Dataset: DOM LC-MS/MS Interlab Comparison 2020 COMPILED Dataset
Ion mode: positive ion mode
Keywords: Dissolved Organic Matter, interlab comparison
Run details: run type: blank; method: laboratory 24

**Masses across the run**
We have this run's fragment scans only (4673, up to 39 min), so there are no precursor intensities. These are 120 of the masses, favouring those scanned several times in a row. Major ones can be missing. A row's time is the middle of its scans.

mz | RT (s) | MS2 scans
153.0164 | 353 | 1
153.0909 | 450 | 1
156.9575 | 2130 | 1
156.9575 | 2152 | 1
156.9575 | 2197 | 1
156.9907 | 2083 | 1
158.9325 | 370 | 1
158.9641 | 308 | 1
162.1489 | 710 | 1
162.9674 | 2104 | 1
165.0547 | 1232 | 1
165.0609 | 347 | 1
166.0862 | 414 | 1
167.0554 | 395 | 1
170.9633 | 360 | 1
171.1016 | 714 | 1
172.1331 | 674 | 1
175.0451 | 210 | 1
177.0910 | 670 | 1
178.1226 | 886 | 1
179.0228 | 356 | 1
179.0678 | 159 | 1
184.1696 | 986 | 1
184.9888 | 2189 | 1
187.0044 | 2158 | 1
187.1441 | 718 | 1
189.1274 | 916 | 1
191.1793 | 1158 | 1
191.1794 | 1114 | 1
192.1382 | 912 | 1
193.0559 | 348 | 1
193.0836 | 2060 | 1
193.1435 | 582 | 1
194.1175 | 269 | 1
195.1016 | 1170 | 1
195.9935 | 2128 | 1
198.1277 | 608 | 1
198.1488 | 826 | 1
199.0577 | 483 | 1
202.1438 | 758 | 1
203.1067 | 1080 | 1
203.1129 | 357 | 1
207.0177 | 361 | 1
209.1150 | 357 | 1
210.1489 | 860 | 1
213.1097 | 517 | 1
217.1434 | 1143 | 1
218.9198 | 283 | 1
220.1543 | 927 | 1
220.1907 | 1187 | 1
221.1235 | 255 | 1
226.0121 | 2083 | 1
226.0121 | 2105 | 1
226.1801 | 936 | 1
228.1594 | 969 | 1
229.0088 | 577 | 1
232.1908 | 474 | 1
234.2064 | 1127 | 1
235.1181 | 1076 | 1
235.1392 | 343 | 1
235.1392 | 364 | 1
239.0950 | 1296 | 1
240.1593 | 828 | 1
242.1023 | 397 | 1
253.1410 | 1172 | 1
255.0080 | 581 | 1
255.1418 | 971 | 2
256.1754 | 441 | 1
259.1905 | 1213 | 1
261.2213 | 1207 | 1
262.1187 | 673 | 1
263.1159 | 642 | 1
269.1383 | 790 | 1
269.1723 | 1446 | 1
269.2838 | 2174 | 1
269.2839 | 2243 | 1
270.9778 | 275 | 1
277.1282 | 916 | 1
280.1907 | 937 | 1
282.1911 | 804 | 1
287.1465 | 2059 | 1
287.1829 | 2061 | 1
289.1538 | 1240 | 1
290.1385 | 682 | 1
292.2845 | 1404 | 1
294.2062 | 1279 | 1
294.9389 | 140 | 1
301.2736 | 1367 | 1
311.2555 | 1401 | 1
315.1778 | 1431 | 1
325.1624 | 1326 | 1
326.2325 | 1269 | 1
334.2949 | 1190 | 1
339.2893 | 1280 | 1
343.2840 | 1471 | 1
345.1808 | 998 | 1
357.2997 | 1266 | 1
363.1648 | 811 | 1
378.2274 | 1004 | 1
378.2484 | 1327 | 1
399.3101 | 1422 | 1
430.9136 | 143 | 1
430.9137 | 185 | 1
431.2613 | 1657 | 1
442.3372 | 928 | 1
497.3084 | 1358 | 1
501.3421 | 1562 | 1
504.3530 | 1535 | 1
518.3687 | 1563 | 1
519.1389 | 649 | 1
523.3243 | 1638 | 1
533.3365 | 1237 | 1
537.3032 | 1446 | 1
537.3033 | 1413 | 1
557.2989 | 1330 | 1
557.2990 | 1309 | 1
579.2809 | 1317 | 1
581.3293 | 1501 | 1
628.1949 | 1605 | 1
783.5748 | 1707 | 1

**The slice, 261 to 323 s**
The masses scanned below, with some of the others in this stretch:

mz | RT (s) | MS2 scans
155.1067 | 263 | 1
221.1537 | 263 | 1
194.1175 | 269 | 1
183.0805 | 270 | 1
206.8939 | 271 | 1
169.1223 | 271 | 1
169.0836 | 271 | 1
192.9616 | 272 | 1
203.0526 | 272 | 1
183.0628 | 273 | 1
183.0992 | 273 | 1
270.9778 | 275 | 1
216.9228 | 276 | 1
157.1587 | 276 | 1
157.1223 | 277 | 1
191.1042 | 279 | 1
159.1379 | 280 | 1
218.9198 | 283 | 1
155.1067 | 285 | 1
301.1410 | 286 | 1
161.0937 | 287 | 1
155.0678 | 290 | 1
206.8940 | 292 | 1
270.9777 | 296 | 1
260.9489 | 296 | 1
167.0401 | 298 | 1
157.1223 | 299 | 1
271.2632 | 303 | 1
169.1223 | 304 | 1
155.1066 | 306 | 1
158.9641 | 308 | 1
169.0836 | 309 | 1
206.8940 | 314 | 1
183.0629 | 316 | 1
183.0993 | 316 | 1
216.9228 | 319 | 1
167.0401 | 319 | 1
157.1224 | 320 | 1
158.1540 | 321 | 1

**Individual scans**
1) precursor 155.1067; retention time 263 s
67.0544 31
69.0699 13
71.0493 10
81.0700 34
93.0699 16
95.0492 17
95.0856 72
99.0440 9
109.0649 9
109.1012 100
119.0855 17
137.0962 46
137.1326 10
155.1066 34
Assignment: Likely formula C9H14O2 ([M+H]+, ion C9H15O2+). Confidence 0.82.
Chance of each structure for C9H14O2 [M+H]+: 5-pent-1-enyloxolan-2-one, CCCC=CC1CCC(=O)O1 0.18; other 0.82
Assigned peaks: 67.0544 = C5H7+ (C4H8O2 lost); 69.0699 = C5H9+ (C4H6O2 lost); 71.0493 = C4H7O+ (C5H8O lost); 81.0700 = C6H9+ (C3H6O2 lost); 93.0699 = C7H9+ (C2H6O2 lost); 95.0492 = C6H7O+ (C3H8O lost); 95.0856 = C7H11+ (C2H4O2 lost); 99.0440 = C5H7O2+ (C4H8 lost); 109.0649 = C7H9O+ (C2H6O lost); 109.1012 = C8H13+ (CH2O2 lost); 119.0855 = C9H11+ (2 H2O lost); 137.0962 = C9H13O+ (H2O lost); 155.1066 = C9H15O2+ precursor

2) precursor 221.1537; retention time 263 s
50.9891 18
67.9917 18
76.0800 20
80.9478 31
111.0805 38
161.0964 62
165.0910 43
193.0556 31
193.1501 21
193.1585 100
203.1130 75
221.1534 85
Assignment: Ion formula C14H21O2+; adduct and structure open. Confidence 0.94.
Chance of each structure for C14H20O2 [M+H]+: CC(C)(C)C1=CC(=O)C(C(C)(C)C)=CC1=O 0.18; 2,6-Di-tert-butyl-1,4-benzoquinone, CC(C)(C)C1=CC(=O)C=C(C(C)(C)C)C1=O 0.07; 3,5-Di-tert-butyl-o-benzoquinone, CC(C)(C)C1=CC(=O)C(=O)C(C(C)(C)C)=C1 0.06; other 0.69
Assigned peaks: 111.0805 = C7H11O+; 161.0964 = C11H13O+ (C3H8O lost); 165.0910 = C10H13O2+ (C4H8 lost); 193.1585 = C13H21O+ (CO lost); 221.1534 = C14H21O2+ precursor

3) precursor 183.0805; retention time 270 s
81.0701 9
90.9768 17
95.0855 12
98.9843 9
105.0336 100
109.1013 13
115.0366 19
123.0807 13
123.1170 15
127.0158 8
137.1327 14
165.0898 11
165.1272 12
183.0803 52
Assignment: Likely formula C13H10O ([M+H]+, ion C13H11O+).

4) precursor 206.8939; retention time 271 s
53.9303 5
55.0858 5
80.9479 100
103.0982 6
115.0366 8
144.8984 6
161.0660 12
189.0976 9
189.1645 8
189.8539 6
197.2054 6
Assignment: Likely salt cluster ion: CHO2Cl2Na4+. Confidence 0.94.

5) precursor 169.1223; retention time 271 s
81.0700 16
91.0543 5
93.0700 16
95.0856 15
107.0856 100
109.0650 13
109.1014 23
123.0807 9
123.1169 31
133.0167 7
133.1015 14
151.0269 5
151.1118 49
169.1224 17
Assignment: Likely formula C10H16O2 ([M+H]+, ion C10H17O2+). Confidence 0.95.
Assigned peaks: 81.0700 = C6H9+ (C4H8O2 lost); 91.0543 = C7H7+; 93.0700 = C7H9+ (C3H8O2 lost); 95.0856 = C7H11+ (C3H6O2 lost); 107.0856 = C8H11+ (C2H6O2 lost); 109.0650 = C7H9O+ (C3H8O lost); 109.1014 = C8H13+ (C2H4O2 lost); 123.0807 = C8H11O+ (C2H6O lost); 123.1169 = C9H15+ (CH2O2 lost); 133.1015 = C10H13+ (2 H2O lost); 151.1118 = C10H15O+ (H2O lost); 169.1224 = C10H17O2+ precursor

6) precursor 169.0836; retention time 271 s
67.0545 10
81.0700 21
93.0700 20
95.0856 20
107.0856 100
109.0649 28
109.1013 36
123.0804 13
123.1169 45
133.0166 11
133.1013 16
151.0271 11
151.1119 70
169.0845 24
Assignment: No confident formula. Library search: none.

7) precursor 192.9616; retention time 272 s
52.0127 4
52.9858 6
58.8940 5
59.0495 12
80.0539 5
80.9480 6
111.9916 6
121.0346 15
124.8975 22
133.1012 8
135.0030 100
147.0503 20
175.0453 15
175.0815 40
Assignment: No confident formula. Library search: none.

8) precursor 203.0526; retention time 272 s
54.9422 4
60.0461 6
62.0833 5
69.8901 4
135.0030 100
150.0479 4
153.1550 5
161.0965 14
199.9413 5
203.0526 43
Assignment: Best ion formula, uncertain: C6H12NaO6+. Another ion of the same compound would help confirm this. Some main peaks are unassigned, so the spectrum may be mixed.

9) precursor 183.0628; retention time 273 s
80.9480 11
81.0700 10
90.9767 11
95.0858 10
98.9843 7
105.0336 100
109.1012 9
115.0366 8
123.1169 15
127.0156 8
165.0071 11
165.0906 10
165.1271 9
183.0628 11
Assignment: Best ion formula, uncertain: C7H12NaO4+. Confidence 0.73.
Chance of each structure for C7H12O4 [M+Na]+: 3,3-Dimethylglutaric acid, CC(C)(CC(=O)O)CC(=O)O 0.08; 2,2-dimethylglutaric acid, CC(C)(CCC(=O)O)C(=O)O 0.06; other 0.86
Assigned peaks: 81.0700 = C6H9+; 105.0336 = C7H5O+; 115.0366 = C3H8NaO3+ (C4H4O lost); 183.0628 = C7H12NaO4+ precursor

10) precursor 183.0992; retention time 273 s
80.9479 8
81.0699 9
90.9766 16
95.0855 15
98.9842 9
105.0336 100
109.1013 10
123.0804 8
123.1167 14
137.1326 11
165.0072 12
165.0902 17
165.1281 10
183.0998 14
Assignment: Best ion formula, uncertain: C8H16NaO3+. Some main peaks are unassigned, so the spectrum may be mixed.

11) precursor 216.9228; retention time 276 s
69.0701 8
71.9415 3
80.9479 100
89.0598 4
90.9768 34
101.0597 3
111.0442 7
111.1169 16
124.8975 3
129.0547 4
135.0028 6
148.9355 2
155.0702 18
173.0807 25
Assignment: Likely salt cluster ion: C2H2O4ClNa4+. Confidence 0.97.

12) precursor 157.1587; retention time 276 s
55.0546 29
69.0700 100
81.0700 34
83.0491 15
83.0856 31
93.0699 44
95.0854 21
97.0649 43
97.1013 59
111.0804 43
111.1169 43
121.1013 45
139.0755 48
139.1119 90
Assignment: Likely formula C10H20O ([M+H]+, ion C10H21O+).

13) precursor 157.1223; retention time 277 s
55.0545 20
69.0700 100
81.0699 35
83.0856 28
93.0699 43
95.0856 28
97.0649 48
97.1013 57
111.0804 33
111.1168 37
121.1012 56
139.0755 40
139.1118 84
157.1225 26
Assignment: Likely formula C9H16O2 ([M+H]+, ion C9H17O2+). Confidence 0.94. Class: Lactones.
Chance of each structure for C9H16O2 [M+H]+: Hept-trans-2-en-1-yl acetate, CCCCC=CCOC(C)=O 0.03; hex-2-en-1-yl propanoate, CCCC=CCOC(=O)CC 0.03; Delta-nonalactone, CCCCC1CCCC(=O)O1 0.03; Allyl hexanoate, C=CCOC(=O)CCCCC 0.03; other 0.88
Assigned peaks: 55.0545 = C4H7+; 69.0700 = C5H9+ (C4H8O2 lost); 81.0699 = C6H9+ (C3H8O2 lost); 83.0856 = C6H11+ (C3H6O2 lost); 93.0699 = C7H9+; 95.0856 = C7H11+ (C2H6O2 lost); 97.0649 = C6H9O+ (C3H8O lost); 97.1013 = C7H13+ (C2H4O2 lost); 111.0804 = C7H11O+ (C2H6O lost); 111.1168 = C8H15+ (CH2O2 lost); 121.1012 = C9H13+ (2 H2O lost); 139.1118 = C9H15O+ (H2O lost); 157.1225 = C9H17O2+ precursor

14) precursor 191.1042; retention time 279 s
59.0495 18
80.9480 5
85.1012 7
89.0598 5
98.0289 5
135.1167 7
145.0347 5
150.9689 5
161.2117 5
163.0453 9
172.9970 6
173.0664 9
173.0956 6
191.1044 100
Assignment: Best ion formula, uncertain: C10H16NaO2+. This scan alone may not settle the call.

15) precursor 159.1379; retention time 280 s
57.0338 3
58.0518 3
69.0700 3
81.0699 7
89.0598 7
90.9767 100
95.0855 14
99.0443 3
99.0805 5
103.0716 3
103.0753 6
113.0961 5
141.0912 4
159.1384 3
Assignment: Likely formula C9H18O2 ([M+H]+, ion C9H19O2+). Some main peaks are unassigned, so the spectrum may be mixed.

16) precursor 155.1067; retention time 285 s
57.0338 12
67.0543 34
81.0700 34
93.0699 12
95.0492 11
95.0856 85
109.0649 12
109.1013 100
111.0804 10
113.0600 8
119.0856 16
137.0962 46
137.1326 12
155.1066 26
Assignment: Likely formula C9H14O2 ([M+H]+, ion C9H15O2+). Confidence 0.82.
Chance of each structure for C9H14O2 [M+H]+: 5-pent-1-enyloxolan-2-one, CCCC=CC1CCC(=O)O1 0.18; other 0.82
Assigned peaks: 57.0338 = C3H5O+ (C6H10O lost); 67.0543 = C5H7+ (C4H8O2 lost); 81.0700 = C6H9+ (C3H6O2 lost); 93.0699 = C7H9+ (C2H6O2 lost); 95.0492 = C6H7O+ (C3H8O lost); 95.0856 = C7H11+ (C2H4O2 lost); 109.0649 = C7H9O+ (C2H6O lost); 109.1013 = C8H13+ (CH2O2 lost); 111.0804 = C7H11O+ (C2H4O lost); 113.0600 = C6H9O2+ (C3H6 lost); 119.0856 = C9H11+ (2 H2O lost); 137.0962 = C9H13O+ (H2O lost); 155.1066 = C9H15O2+ precursor

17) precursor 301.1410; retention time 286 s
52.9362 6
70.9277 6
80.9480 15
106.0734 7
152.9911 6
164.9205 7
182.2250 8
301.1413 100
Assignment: Best ion formula, uncertain: C16H22NaO4+.

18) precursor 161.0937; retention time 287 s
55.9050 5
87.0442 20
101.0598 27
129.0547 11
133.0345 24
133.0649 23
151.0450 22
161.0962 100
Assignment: Fragments with one fitting formula: 129.0547 C6H9O3+, 101.0598 C5H9O2+, 87.0442 C4H7O2+. No confident formula. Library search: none.

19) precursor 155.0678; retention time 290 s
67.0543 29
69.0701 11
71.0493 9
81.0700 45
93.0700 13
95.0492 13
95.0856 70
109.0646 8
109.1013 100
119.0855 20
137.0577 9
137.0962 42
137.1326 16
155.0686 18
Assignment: Best ion formula, uncertain: C6H12NaO3+. Some main peaks are unassigned, so the spectrum may be mixed.

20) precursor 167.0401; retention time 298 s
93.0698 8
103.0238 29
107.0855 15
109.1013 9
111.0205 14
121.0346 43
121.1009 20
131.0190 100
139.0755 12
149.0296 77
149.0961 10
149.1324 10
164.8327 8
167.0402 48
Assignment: Losses from the precursor: H2O to 149.0296, 2 H2O to 131.0190, CH2O2 to 121.0346, CH2O2 + H2O to 103.0238. Fragments with one fitting formula: 93.0698 C7H9+. No confident formula. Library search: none.

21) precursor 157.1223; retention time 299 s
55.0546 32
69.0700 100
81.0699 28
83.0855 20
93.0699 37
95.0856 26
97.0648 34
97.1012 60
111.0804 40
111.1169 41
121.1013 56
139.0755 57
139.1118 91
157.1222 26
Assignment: Likely formula C9H16O2 ([M+H]+, ion C9H17O2+). Confidence 0.94. Class: Lactones.
Chance of each structure for C9H16O2 [M+H]+: Hept-trans-2-en-1-yl acetate, CCCCC=CCOC(C)=O 0.03; hex-2-en-1-yl propanoate, CCCC=CCOC(=O)CC 0.03; Delta-nonalactone, CCCCC1CCCC(=O)O1 0.03; Allyl hexanoate, C=CCOC(=O)CCCCC 0.03; other 0.88
Assigned peaks: 55.0546 = C4H7+; 69.0700 = C5H9+ (C4H8O2 lost); 81.0699 = C6H9+ (C3H8O2 lost); 83.0855 = C6H11+ (C3H6O2 lost); 93.0699 = C7H9+; 95.0856 = C7H11+ (C2H6O2 lost); 97.0648 = C6H9O+ (C3H8O lost); 97.1012 = C7H13+ (C2H4O2 lost); 111.0804 = C7H11O+ (C2H6O lost); 111.1169 = C8H15+ (CH2O2 lost); 121.1013 = C9H13+ (2 H2O lost); 139.1118 = C9H15O+ (H2O lost); 157.1222 = C9H17O2+ precursor

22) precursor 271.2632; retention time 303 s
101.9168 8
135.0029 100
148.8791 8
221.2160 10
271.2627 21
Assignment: Best ion formula, uncertain: C17H35O2+.

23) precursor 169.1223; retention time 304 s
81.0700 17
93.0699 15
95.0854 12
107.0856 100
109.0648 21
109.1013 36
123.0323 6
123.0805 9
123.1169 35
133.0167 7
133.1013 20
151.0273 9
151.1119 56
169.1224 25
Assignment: Likely formula C10H16O2 ([M+H]+, ion C10H17O2+). Confidence 0.95.
Assigned peaks: 81.0700 = C6H9+ (C4H8O2 lost); 93.0699 = C7H9+ (C3H8O2 lost); 95.0854 = C7H11+ (C3H6O2 lost); 107.0856 = C8H11+ (C2H6O2 lost); 109.0648 = C7H9O+ (C3H8O lost); 109.1013 = C8H13+ (C2H4O2 lost); 123.0805 = C8H11O+ (C2H6O lost); 123.1169 = C9H15+ (CH2O2 lost); 133.1013 = C10H13+ (2 H2O lost); 151.1119 = C10H15O+ (H2O lost); 169.1224 = C10H17O2+ precursor

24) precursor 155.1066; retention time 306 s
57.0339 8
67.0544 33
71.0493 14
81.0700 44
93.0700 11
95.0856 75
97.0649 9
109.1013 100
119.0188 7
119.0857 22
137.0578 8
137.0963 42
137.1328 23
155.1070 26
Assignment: Likely formula C9H14O2 ([M+H]+, ion C9H15O2+). Confidence 0.81.
Chance of each structure for C9H14O2 [M+H]+: 5-pent-1-enyloxolan-2-one, CCCC=CC1CCC(=O)O1 0.17; other 0.83
Assigned peaks: 57.0339 = C3H5O+ (C6H10O lost); 67.0544 = C5H7+ (C4H8O2 lost); 71.0493 = C4H7O+ (C5H8O lost); 81.0700 = C6H9+ (C3H6O2 lost); 93.0700 = C7H9+ (C2H6O2 lost); 95.0856 = C7H11+ (C2H4O2 lost); 97.0649 = C6H9O+ (C3H6O lost); 109.1013 = C8H13+ (CH2O2 lost); 119.0857 = C9H11+ (2 H2O lost); 137.0963 = C9H13O+ (H2O lost); 155.1070 = C9H15O2+ precursor

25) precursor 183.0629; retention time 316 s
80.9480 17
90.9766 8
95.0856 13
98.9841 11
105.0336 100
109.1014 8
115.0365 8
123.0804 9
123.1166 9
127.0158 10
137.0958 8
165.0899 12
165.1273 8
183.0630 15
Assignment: Best ion formula, uncertain: C7H12NaO4+. Confidence 0.73.
Chance of each structure for C7H12O4 [M+Na]+: 3,3-Dimethylglutaric acid, CC(C)(CC(=O)O)CC(=O)O 0.08; 2,2-dimethylglutaric acid, CC(C)(CCC(=O)O)C(=O)O 0.06; other 0.86
Assigned peaks: 105.0336 = C7H5O+; 115.0365 = C3H8NaO3+ (C4H4O lost); 183.0630 = C7H12NaO4+ precursor

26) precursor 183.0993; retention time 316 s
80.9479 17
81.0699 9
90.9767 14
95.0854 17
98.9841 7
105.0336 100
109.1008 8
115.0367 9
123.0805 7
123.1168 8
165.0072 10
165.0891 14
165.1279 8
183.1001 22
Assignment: Best ion formula, uncertain: C8H16NaO3+.

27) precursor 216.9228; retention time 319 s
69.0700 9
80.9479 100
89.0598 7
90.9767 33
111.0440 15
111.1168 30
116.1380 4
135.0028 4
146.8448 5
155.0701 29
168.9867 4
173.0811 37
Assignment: Likely salt cluster ion: C2H2O4ClNa4+. Confidence 0.97.

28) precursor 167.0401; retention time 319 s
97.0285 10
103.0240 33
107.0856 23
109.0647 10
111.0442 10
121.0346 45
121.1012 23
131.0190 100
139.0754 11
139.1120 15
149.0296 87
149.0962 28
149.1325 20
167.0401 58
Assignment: Losses from the precursor: H2O to 149.0296, 2 H2O to 131.0190, CH2O2 to 121.0346, CH2O2 + H2O to 103.0240. No confident formula. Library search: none.

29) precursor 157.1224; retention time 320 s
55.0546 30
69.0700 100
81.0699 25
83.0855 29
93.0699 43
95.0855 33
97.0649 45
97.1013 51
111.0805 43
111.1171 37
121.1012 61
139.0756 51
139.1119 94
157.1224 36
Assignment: Likely formula C9H16O2 ([M+H]+, ion C9H17O2+). Confidence 0.94. Class: Lactones.
Chance of each structure for C9H16O2 [M+H]+: Hept-trans-2-en-1-yl acetate, CCCCC=CCOC(C)=O 0.03; hex-2-en-1-yl propanoate, CCCC=CCOC(=O)CC 0.03; Delta-nonalactone, CCCCC1CCCC(=O)O1 0.03; Allyl hexanoate, C=CCOC(=O)CCCCC 0.03; other 0.88
Assigned peaks: 55.0546 = C4H7+; 69.0700 = C5H9+ (C4H8O2 lost); 81.0699 = C6H9+ (C3H8O2 lost); 83.0855 = C6H11+ (C3H6O2 lost); 93.0699 = C7H9+; 95.0855 = C7H11+ (C2H6O2 lost); 97.0649 = C6H9O+ (C3H8O lost); 97.1013 = C7H13+ (C2H4O2 lost); 111.0805 = C7H11O+ (C2H6O lost); 111.1171 = C8H15+ (CH2O2 lost); 121.1012 = C9H13+ (2 H2O lost); 139.1119 = C9H15O+ (H2O lost); 157.1224 = C9H17O2+ precursor

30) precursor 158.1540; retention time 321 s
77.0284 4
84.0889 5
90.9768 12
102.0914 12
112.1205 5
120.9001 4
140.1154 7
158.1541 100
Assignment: Likely formula C9H19NO ([M+H]+, ion C9H20NO+).

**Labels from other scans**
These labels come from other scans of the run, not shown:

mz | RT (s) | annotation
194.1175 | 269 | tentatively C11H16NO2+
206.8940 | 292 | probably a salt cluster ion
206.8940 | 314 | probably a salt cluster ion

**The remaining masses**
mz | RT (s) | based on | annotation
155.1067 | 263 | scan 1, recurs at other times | probably C9H14O2 [M+H]+ (perhaps background, or a peak's tail)
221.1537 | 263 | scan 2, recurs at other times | C14H21O2+ (perhaps background, or a peak's tail)
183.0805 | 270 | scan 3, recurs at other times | probably C13H10O [M+H]+ (perhaps background, or a peak's tail)
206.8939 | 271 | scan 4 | probably a salt cluster ion
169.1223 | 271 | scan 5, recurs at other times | probably C10H16O2 [M+H]+ (perhaps background, or a peak's tail)
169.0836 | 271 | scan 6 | no label
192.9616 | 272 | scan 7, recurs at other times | no label (perhaps background, or a peak's tail)
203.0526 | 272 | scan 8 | tentatively C6H12NaO6+ (the spectrum may be mixed)
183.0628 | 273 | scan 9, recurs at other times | tentatively C7H12NaO4+ (perhaps background, or a peak's tail)
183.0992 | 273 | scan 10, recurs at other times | tentatively C8H16NaO3+ (the spectrum may be mixed) (perhaps background, or a peak's tail)
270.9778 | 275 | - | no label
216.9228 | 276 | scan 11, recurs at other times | probably a salt cluster ion (perhaps background, or a peak's tail)
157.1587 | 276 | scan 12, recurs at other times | probably C10H20O [M+H]+ (perhaps background, or a peak's tail)
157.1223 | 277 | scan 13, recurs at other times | probably C9H16O2 [M+H]+ (perhaps background, or a peak's tail)
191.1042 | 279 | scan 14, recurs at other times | tentatively C10H16NaO2+ (perhaps background, or a peak's tail)
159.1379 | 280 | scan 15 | probably C9H18O2 [M+H]+ (the spectrum may be mixed)
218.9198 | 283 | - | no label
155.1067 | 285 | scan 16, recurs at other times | probably C9H14O2 [M+H]+ (perhaps background, or a peak's tail)
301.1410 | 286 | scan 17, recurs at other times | tentatively C16H22NaO4+ (perhaps background, or a peak's tail)
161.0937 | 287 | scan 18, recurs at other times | no label (perhaps background, or a peak's tail)
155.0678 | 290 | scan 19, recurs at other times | tentatively C6H12NaO3+ (the spectrum may be mixed) (perhaps background, or a peak's tail)
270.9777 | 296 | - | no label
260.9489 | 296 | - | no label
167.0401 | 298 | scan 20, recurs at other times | no label (perhaps background, or a peak's tail)
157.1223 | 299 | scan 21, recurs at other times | probably C9H16O2 [M+H]+ (perhaps background, or a peak's tail)
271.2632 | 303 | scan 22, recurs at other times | tentatively C17H35O2+ (perhaps background, or a peak's tail)
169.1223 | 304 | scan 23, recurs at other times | probably C10H16O2 [M+H]+ (perhaps background, or a peak's tail)
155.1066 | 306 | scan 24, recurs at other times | probably C9H14O2 [M+H]+ (perhaps background, or a peak's tail)
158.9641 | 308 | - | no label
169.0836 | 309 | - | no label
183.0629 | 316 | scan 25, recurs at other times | tentatively C7H12NaO4+ (perhaps background, or a peak's tail)
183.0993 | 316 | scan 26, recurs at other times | tentatively C8H16NaO3+ (perhaps background, or a peak's tail)
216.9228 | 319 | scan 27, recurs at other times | probably a salt cluster ion (perhaps background, or a peak's tail)
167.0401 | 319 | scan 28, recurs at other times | no label (perhaps background, or a peak's tail)
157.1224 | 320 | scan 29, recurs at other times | probably C9H16O2 [M+H]+ (perhaps background, or a peak's tail)
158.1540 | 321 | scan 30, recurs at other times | probably C9H19NO [M+H]+ (perhaps background, or a peak's tail)